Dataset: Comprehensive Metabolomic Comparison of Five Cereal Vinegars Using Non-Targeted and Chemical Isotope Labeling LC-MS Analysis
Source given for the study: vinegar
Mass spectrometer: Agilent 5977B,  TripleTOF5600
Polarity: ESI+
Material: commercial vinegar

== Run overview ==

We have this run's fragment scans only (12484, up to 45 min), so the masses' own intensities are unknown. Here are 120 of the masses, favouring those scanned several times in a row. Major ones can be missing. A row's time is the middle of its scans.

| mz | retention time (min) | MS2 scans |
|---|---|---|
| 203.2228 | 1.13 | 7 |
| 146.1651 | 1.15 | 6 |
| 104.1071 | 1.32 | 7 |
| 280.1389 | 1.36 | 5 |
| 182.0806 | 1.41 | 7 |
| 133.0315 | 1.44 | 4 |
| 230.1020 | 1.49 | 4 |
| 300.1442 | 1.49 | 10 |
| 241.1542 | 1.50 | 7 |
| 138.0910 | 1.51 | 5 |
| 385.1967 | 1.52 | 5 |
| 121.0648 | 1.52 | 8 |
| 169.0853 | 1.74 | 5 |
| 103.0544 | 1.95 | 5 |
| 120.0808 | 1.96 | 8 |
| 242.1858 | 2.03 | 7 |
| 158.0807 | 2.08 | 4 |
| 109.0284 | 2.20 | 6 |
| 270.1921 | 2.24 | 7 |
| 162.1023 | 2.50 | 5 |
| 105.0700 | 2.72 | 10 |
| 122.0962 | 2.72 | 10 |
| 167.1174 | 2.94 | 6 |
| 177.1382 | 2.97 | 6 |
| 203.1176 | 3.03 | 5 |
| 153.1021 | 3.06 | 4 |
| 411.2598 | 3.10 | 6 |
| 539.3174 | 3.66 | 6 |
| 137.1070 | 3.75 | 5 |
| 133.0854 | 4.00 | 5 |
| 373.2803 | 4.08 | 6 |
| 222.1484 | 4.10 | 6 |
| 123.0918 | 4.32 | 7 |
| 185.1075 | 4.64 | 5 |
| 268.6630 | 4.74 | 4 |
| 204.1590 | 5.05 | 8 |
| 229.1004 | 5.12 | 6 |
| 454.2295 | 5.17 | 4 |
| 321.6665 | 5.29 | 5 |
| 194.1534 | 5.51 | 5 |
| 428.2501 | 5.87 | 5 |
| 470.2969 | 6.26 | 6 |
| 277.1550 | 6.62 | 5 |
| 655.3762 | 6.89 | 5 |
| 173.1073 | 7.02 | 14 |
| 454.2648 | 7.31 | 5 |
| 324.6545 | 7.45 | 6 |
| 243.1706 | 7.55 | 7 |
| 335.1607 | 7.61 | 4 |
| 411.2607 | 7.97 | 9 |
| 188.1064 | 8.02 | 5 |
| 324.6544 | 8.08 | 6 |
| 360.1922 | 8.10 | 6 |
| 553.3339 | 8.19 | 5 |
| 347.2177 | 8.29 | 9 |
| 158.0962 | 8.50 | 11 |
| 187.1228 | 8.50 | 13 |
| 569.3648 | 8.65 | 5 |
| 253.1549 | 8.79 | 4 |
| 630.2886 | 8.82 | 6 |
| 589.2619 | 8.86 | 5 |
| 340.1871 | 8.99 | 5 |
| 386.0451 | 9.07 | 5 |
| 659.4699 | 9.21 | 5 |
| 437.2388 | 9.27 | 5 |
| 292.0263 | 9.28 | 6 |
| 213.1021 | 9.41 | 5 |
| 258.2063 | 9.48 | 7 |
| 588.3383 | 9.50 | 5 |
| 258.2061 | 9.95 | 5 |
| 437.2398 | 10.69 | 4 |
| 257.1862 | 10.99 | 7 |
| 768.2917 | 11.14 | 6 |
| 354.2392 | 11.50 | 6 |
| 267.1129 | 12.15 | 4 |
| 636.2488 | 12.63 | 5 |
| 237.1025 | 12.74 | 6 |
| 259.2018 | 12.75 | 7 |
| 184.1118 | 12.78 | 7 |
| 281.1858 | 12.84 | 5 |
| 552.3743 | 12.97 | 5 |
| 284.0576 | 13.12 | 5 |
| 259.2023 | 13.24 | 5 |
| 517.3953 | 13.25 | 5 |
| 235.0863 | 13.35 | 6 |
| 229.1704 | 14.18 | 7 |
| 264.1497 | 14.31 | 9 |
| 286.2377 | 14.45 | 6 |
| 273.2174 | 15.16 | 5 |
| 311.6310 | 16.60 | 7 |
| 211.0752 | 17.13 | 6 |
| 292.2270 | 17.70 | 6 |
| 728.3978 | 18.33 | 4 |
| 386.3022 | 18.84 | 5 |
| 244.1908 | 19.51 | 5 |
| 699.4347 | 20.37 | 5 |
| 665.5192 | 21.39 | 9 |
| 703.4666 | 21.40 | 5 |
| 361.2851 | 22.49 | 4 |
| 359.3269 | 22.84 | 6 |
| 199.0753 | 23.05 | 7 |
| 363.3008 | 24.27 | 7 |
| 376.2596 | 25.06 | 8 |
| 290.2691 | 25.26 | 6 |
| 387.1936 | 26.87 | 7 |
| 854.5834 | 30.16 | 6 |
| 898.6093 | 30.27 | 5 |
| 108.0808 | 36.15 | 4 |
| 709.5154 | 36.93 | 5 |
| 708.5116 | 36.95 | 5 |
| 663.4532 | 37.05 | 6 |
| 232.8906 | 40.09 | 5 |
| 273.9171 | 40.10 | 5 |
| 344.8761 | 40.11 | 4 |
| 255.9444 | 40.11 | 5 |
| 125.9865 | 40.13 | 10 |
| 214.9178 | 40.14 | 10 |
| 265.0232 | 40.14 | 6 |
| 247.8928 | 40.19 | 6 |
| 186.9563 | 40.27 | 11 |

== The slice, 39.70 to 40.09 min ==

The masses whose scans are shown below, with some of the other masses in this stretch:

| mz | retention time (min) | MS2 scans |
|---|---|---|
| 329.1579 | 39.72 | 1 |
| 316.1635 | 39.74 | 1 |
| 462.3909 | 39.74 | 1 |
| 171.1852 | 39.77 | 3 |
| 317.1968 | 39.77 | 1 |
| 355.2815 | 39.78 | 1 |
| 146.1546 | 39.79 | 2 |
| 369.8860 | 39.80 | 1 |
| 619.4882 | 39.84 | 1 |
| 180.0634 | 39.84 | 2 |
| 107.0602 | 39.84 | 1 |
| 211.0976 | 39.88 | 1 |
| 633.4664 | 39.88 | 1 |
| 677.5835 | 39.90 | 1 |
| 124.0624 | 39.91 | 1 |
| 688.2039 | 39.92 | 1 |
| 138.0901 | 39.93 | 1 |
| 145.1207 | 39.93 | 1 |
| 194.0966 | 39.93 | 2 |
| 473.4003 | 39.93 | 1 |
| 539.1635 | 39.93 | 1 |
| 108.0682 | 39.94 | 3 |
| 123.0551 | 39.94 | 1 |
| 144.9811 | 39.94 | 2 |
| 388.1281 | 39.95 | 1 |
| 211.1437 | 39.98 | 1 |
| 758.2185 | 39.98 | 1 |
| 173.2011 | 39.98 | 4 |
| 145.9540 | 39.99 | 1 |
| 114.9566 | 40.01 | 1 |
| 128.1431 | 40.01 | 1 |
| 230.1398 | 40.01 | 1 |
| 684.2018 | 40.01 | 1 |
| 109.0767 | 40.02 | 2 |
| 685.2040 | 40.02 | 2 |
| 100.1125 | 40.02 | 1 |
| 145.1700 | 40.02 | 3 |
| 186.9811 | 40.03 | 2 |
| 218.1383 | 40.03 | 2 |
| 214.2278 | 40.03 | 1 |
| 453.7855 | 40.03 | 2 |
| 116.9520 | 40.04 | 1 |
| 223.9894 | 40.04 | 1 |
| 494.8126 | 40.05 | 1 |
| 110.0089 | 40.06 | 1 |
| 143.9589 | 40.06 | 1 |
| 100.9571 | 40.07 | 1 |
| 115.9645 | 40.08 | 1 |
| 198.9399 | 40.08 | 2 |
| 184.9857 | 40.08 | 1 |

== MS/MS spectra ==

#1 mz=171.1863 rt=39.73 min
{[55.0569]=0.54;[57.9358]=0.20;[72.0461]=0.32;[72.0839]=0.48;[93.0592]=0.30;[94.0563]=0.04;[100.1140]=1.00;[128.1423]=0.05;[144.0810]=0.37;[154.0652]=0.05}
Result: Tentative composition C10H23N2+. This spectrum alone may not be enough to confirm it. Much of the strong signal is not assigned to this ion.

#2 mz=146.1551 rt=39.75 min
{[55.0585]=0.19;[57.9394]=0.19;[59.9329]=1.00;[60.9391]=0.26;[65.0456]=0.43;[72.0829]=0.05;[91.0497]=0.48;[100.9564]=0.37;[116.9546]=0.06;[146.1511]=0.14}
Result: Tentative composition C8H20NO+. A better scan would help confirm this. Much of the strong signal is not assigned to this ion.

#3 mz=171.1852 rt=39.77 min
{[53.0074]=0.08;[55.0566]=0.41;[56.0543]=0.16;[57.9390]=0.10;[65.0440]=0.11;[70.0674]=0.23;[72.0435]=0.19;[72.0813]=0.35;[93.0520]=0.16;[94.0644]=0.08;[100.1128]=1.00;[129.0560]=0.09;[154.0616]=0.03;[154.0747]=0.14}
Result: Likely formula C10H22N2 ([M+H]+, ion C10H23N2+).

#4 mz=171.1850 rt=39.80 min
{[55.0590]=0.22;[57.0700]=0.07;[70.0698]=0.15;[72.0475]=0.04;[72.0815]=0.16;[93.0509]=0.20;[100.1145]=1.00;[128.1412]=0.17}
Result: Ion formula C10H23N2+; adduct and structure open. A better scan would help confirm this. Much of the strong signal is not assigned to this ion.

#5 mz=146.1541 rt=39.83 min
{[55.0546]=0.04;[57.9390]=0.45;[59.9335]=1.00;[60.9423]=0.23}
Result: Ion formula C8H20NO+; adduct and structure open. Much of the strong signal is not assigned to this ion.

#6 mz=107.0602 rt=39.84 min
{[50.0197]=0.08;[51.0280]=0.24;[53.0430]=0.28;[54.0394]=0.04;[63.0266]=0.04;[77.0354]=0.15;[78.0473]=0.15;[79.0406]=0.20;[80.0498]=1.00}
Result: Precursor loses HCN to 80.0498. Small ions: 80.0498 C5H6N+. Ranked ion formulas (unconfirmed): C6H7N2+, score 0.86. Top candidate: [M+H]+ of C6H6N2. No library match.

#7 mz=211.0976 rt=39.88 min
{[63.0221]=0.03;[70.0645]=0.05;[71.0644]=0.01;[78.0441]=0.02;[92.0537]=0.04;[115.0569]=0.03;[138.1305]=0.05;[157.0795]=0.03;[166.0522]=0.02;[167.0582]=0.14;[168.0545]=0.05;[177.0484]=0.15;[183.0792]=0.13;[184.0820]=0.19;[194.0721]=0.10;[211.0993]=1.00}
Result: Likely formula C12H10N4 ([M+H]+, ion C12H11N4+).

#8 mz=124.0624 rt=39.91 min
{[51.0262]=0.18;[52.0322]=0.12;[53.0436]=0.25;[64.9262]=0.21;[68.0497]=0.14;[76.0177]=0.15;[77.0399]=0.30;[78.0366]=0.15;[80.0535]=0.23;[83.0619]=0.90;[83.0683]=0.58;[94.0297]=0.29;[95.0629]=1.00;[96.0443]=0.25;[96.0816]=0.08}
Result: Small ions: 94.0297 C5H4NO+, 68.0497 C4H6N+. No confident formula. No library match.

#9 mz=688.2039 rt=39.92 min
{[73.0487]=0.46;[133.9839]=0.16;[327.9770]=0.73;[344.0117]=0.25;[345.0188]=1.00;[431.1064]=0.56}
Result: Ranked ion formulas (unconfirmed): C29H38NO18+, score 0.12. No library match.

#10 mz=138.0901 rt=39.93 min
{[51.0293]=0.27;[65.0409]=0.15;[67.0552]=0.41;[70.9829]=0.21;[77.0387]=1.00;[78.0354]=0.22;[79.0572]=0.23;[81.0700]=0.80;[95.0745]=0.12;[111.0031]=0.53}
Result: Small ions: 81.0700 C6H9+, 77.0387 C6H5+. No confident formula. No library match.

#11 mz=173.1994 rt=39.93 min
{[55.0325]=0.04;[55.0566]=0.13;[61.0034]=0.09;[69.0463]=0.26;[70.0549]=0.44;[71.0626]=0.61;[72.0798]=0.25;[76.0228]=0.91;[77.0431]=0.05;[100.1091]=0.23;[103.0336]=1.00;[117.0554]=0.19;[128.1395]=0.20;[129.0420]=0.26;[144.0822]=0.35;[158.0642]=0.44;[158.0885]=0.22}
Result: Small ions: 72.0798 C4H10N+. No confident formula. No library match.

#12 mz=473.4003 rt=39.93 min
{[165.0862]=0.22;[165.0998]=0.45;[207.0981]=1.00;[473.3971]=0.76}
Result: Tentative composition C31H53O3+.

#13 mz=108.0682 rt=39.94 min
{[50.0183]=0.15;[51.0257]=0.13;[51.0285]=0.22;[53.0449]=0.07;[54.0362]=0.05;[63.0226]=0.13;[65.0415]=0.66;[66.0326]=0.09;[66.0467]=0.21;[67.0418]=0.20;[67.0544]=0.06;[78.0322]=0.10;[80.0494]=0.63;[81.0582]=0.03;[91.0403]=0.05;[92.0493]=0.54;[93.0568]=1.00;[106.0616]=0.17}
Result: Small ions: 92.0493 C6H6N+, 80.0494 C5H6N+, 67.0544 C5H7+, 63.0226 C5H3+. No confident formula. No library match.

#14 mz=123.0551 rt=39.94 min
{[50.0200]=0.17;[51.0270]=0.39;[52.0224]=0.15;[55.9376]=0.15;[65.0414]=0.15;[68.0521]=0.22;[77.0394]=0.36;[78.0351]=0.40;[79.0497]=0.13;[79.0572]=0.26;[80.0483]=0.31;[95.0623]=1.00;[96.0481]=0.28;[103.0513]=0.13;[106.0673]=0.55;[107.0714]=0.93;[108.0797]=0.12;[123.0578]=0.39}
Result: Likely formula C6H6N2O ([M+H]+, ion C6H7N2O+). Much of the strong signal is not assigned to this ion.

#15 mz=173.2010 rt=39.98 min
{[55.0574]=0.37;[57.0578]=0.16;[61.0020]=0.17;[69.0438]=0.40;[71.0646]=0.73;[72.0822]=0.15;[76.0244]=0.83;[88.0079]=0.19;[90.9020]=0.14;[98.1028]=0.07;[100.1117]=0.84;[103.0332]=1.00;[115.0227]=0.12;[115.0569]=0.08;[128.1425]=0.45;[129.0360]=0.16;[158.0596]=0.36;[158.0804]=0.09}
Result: Ion formula C10H25N2+; adduct and structure open. A better scan would help confirm this.

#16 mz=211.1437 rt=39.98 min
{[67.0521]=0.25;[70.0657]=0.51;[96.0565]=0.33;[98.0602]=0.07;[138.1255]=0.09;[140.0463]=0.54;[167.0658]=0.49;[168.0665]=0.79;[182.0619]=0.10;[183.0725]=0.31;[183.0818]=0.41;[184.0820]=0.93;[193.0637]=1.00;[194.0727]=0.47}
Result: Likely formula C11H18N2O2 ([M+H]+, ion C11H19N2O2+).

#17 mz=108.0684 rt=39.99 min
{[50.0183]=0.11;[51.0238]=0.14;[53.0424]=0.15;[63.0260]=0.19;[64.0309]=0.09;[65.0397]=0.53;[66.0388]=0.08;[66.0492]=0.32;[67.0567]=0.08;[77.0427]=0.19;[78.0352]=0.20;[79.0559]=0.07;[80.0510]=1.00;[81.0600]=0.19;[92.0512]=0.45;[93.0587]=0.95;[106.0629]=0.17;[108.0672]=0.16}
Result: Small ions: 65.0397 C5H5+, 51.0238 C4H3+. No confident formula. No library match.

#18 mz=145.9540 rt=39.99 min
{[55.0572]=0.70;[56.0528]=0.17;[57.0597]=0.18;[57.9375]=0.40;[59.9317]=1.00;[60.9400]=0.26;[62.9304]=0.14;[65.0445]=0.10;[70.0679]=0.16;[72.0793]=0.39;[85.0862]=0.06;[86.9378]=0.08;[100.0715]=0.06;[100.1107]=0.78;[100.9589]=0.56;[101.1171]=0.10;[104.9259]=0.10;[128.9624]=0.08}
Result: Likely inorganic or metal-containing ion. Estimated probability 0.80.

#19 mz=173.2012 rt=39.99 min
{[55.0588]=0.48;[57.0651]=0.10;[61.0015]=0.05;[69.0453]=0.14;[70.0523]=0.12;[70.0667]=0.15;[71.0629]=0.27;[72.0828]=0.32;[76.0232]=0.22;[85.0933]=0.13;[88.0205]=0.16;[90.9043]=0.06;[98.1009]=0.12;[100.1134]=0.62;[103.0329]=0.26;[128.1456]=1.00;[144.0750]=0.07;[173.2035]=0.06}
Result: Tentative composition C10H25N2+. This spectrum alone may not be enough to confirm it. Much of the strong signal is not assigned to this ion.

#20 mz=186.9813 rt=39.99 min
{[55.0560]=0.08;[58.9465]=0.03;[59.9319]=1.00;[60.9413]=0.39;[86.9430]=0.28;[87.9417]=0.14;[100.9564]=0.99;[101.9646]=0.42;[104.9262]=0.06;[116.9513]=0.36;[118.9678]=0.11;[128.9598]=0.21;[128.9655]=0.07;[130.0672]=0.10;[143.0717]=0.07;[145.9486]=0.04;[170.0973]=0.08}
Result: Likely inorganic or metal-containing ion. Estimated probability 0.80.

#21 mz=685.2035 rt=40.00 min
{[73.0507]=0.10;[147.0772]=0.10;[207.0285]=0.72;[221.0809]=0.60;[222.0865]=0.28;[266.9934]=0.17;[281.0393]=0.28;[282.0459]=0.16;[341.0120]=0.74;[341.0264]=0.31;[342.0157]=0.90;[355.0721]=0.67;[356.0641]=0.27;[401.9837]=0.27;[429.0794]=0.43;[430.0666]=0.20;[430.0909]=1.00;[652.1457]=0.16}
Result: Ranked ion formulas (unconfirmed): C24H37N4O19+, score 0.16. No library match.

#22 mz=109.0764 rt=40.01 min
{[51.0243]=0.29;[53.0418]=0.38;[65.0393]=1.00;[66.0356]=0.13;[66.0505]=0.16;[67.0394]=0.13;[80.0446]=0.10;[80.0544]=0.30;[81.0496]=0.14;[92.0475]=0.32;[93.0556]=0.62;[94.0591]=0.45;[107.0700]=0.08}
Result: Ion formula C6H9N2+; adduct and structure open. A better scan would help confirm this. Much of the strong signal is not assigned to this ion.

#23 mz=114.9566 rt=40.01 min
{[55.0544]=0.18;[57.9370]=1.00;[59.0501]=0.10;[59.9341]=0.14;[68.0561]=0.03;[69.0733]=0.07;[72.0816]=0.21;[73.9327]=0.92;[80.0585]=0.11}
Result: No confident formula. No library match.

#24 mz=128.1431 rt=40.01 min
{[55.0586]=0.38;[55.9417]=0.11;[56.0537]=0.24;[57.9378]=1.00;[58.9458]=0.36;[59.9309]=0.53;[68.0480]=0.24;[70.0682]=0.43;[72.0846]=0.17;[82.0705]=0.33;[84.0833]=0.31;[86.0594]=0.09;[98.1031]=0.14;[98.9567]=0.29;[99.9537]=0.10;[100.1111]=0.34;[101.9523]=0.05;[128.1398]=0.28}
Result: Likely formula C8H17N ([M+H]+, ion C8H18N+). Much of the strong signal is not assigned to this ion.

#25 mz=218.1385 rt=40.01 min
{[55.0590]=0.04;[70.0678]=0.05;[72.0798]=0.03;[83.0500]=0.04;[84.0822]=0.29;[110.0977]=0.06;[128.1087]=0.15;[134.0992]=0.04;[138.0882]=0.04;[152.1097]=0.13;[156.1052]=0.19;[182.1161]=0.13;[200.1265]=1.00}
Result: Tentative composition C10H20NO4+. This spectrum alone may not be enough to confirm it.

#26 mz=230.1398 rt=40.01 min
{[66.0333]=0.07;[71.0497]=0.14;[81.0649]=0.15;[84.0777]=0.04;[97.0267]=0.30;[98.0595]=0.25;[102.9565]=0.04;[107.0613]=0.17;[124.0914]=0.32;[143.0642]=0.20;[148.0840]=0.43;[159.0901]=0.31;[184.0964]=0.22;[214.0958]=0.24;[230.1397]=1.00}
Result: Small ions: 71.0497 C4H7O+, 66.0333 C4H4N+. No confident formula. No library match.

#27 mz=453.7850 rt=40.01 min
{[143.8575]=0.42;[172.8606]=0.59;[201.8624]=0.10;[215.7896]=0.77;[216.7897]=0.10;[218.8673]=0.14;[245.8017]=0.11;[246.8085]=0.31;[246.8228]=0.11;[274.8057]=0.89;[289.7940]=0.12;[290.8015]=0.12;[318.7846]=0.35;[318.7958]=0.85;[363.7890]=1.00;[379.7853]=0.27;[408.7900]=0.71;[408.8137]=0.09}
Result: Likely inorganic or metal-containing ion. Estimated probability 0.80.

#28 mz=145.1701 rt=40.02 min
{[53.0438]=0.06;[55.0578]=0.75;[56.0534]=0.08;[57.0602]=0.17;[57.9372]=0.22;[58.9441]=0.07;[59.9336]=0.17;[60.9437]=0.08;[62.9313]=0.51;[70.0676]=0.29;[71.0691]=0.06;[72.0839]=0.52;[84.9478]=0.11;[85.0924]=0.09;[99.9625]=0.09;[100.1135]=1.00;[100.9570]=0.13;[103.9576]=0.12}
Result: Comes out with scan 24, and together they fit one molecule, C8H17N, as [M+H]+ there and [M+NH4]+ here. So this ion is probably C8H21N2+.

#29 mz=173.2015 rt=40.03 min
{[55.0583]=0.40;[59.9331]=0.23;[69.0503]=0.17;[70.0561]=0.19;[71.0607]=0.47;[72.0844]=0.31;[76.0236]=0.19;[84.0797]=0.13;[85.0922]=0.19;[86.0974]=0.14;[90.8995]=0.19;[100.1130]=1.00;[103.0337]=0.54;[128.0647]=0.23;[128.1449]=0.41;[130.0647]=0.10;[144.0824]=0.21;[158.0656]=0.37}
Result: Likely formula C10H24N2 ([M+H]+, ion C10H25N2+). Much of the strong signal is not assigned to this ion.

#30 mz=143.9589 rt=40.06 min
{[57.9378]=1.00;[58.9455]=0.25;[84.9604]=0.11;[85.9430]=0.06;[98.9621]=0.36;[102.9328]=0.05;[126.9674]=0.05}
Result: Likely inorganic or metal-containing ion. Estimated probability 0.80.

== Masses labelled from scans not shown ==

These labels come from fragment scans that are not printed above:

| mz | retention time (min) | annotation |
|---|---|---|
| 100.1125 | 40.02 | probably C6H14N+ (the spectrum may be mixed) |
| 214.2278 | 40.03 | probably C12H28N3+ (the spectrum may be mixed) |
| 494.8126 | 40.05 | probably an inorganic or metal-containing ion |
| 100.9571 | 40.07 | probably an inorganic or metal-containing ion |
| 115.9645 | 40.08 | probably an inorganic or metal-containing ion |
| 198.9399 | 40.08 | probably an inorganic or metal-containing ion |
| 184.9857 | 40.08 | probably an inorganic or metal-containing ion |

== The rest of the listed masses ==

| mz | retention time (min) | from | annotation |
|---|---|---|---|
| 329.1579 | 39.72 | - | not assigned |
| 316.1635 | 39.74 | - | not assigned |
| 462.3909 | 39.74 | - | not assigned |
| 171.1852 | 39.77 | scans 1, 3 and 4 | probably C10H22N2 [M+H]+ |
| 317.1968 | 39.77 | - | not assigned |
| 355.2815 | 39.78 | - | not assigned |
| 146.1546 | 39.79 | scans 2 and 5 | tentatively C8H20NO+ (the spectrum may be mixed) |
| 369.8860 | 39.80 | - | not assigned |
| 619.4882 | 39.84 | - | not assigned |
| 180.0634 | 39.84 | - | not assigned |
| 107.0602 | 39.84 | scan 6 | not assigned |
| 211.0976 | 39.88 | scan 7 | probably C12H10N4 [M+H]+ |
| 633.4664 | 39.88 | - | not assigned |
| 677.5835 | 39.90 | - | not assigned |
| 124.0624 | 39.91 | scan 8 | not assigned |
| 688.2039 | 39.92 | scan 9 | not assigned |
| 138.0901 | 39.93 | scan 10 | not assigned |
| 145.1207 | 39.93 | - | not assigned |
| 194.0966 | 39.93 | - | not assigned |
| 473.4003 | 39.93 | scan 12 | tentatively C31H53O3+ |
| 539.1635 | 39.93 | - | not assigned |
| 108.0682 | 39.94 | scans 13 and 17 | not assigned |
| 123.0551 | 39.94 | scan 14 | probably C6H6N2O [M+H]+ (the spectrum may be mixed) |
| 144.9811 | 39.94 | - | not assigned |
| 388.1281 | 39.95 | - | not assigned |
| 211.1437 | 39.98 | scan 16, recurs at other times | probably C11H18N2O2 [M+H]+ (perhaps background, or a peak's tail) |
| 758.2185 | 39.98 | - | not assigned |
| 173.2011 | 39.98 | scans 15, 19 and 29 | probably C10H24N2 [M+H]+ (the spectrum may be mixed) |
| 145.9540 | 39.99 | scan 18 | probably an inorganic or metal-containing ion |
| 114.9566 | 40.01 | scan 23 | not assigned |
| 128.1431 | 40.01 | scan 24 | probably C8H17N [M+H]+ (the spectrum may be mixed) |
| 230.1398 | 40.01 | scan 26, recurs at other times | not assigned (perhaps background, or a peak's tail) |
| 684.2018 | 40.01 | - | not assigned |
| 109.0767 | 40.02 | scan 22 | probably C6H9N2+ (the spectrum may be mixed) |
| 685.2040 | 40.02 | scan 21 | not assigned |
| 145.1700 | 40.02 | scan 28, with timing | probably [M+NH4]+ of the molecule that gives 128.1431 (C8H17N) |
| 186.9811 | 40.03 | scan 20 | probably an inorganic or metal-containing ion |
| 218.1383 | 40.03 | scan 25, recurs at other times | tentatively C10H20NO4+ (perhaps background, or a peak's tail) |
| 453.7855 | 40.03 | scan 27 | probably an inorganic or metal-containing ion |
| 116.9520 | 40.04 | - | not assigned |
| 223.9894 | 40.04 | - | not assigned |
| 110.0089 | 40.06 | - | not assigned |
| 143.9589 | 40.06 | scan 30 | probably an inorganic or metal-containing ion |

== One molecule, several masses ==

- At 40.01 min, 2 masses probably come from one molecule, C8H17N: 128.1431 [M+H]+ and 145.1700 [M+NH4]+.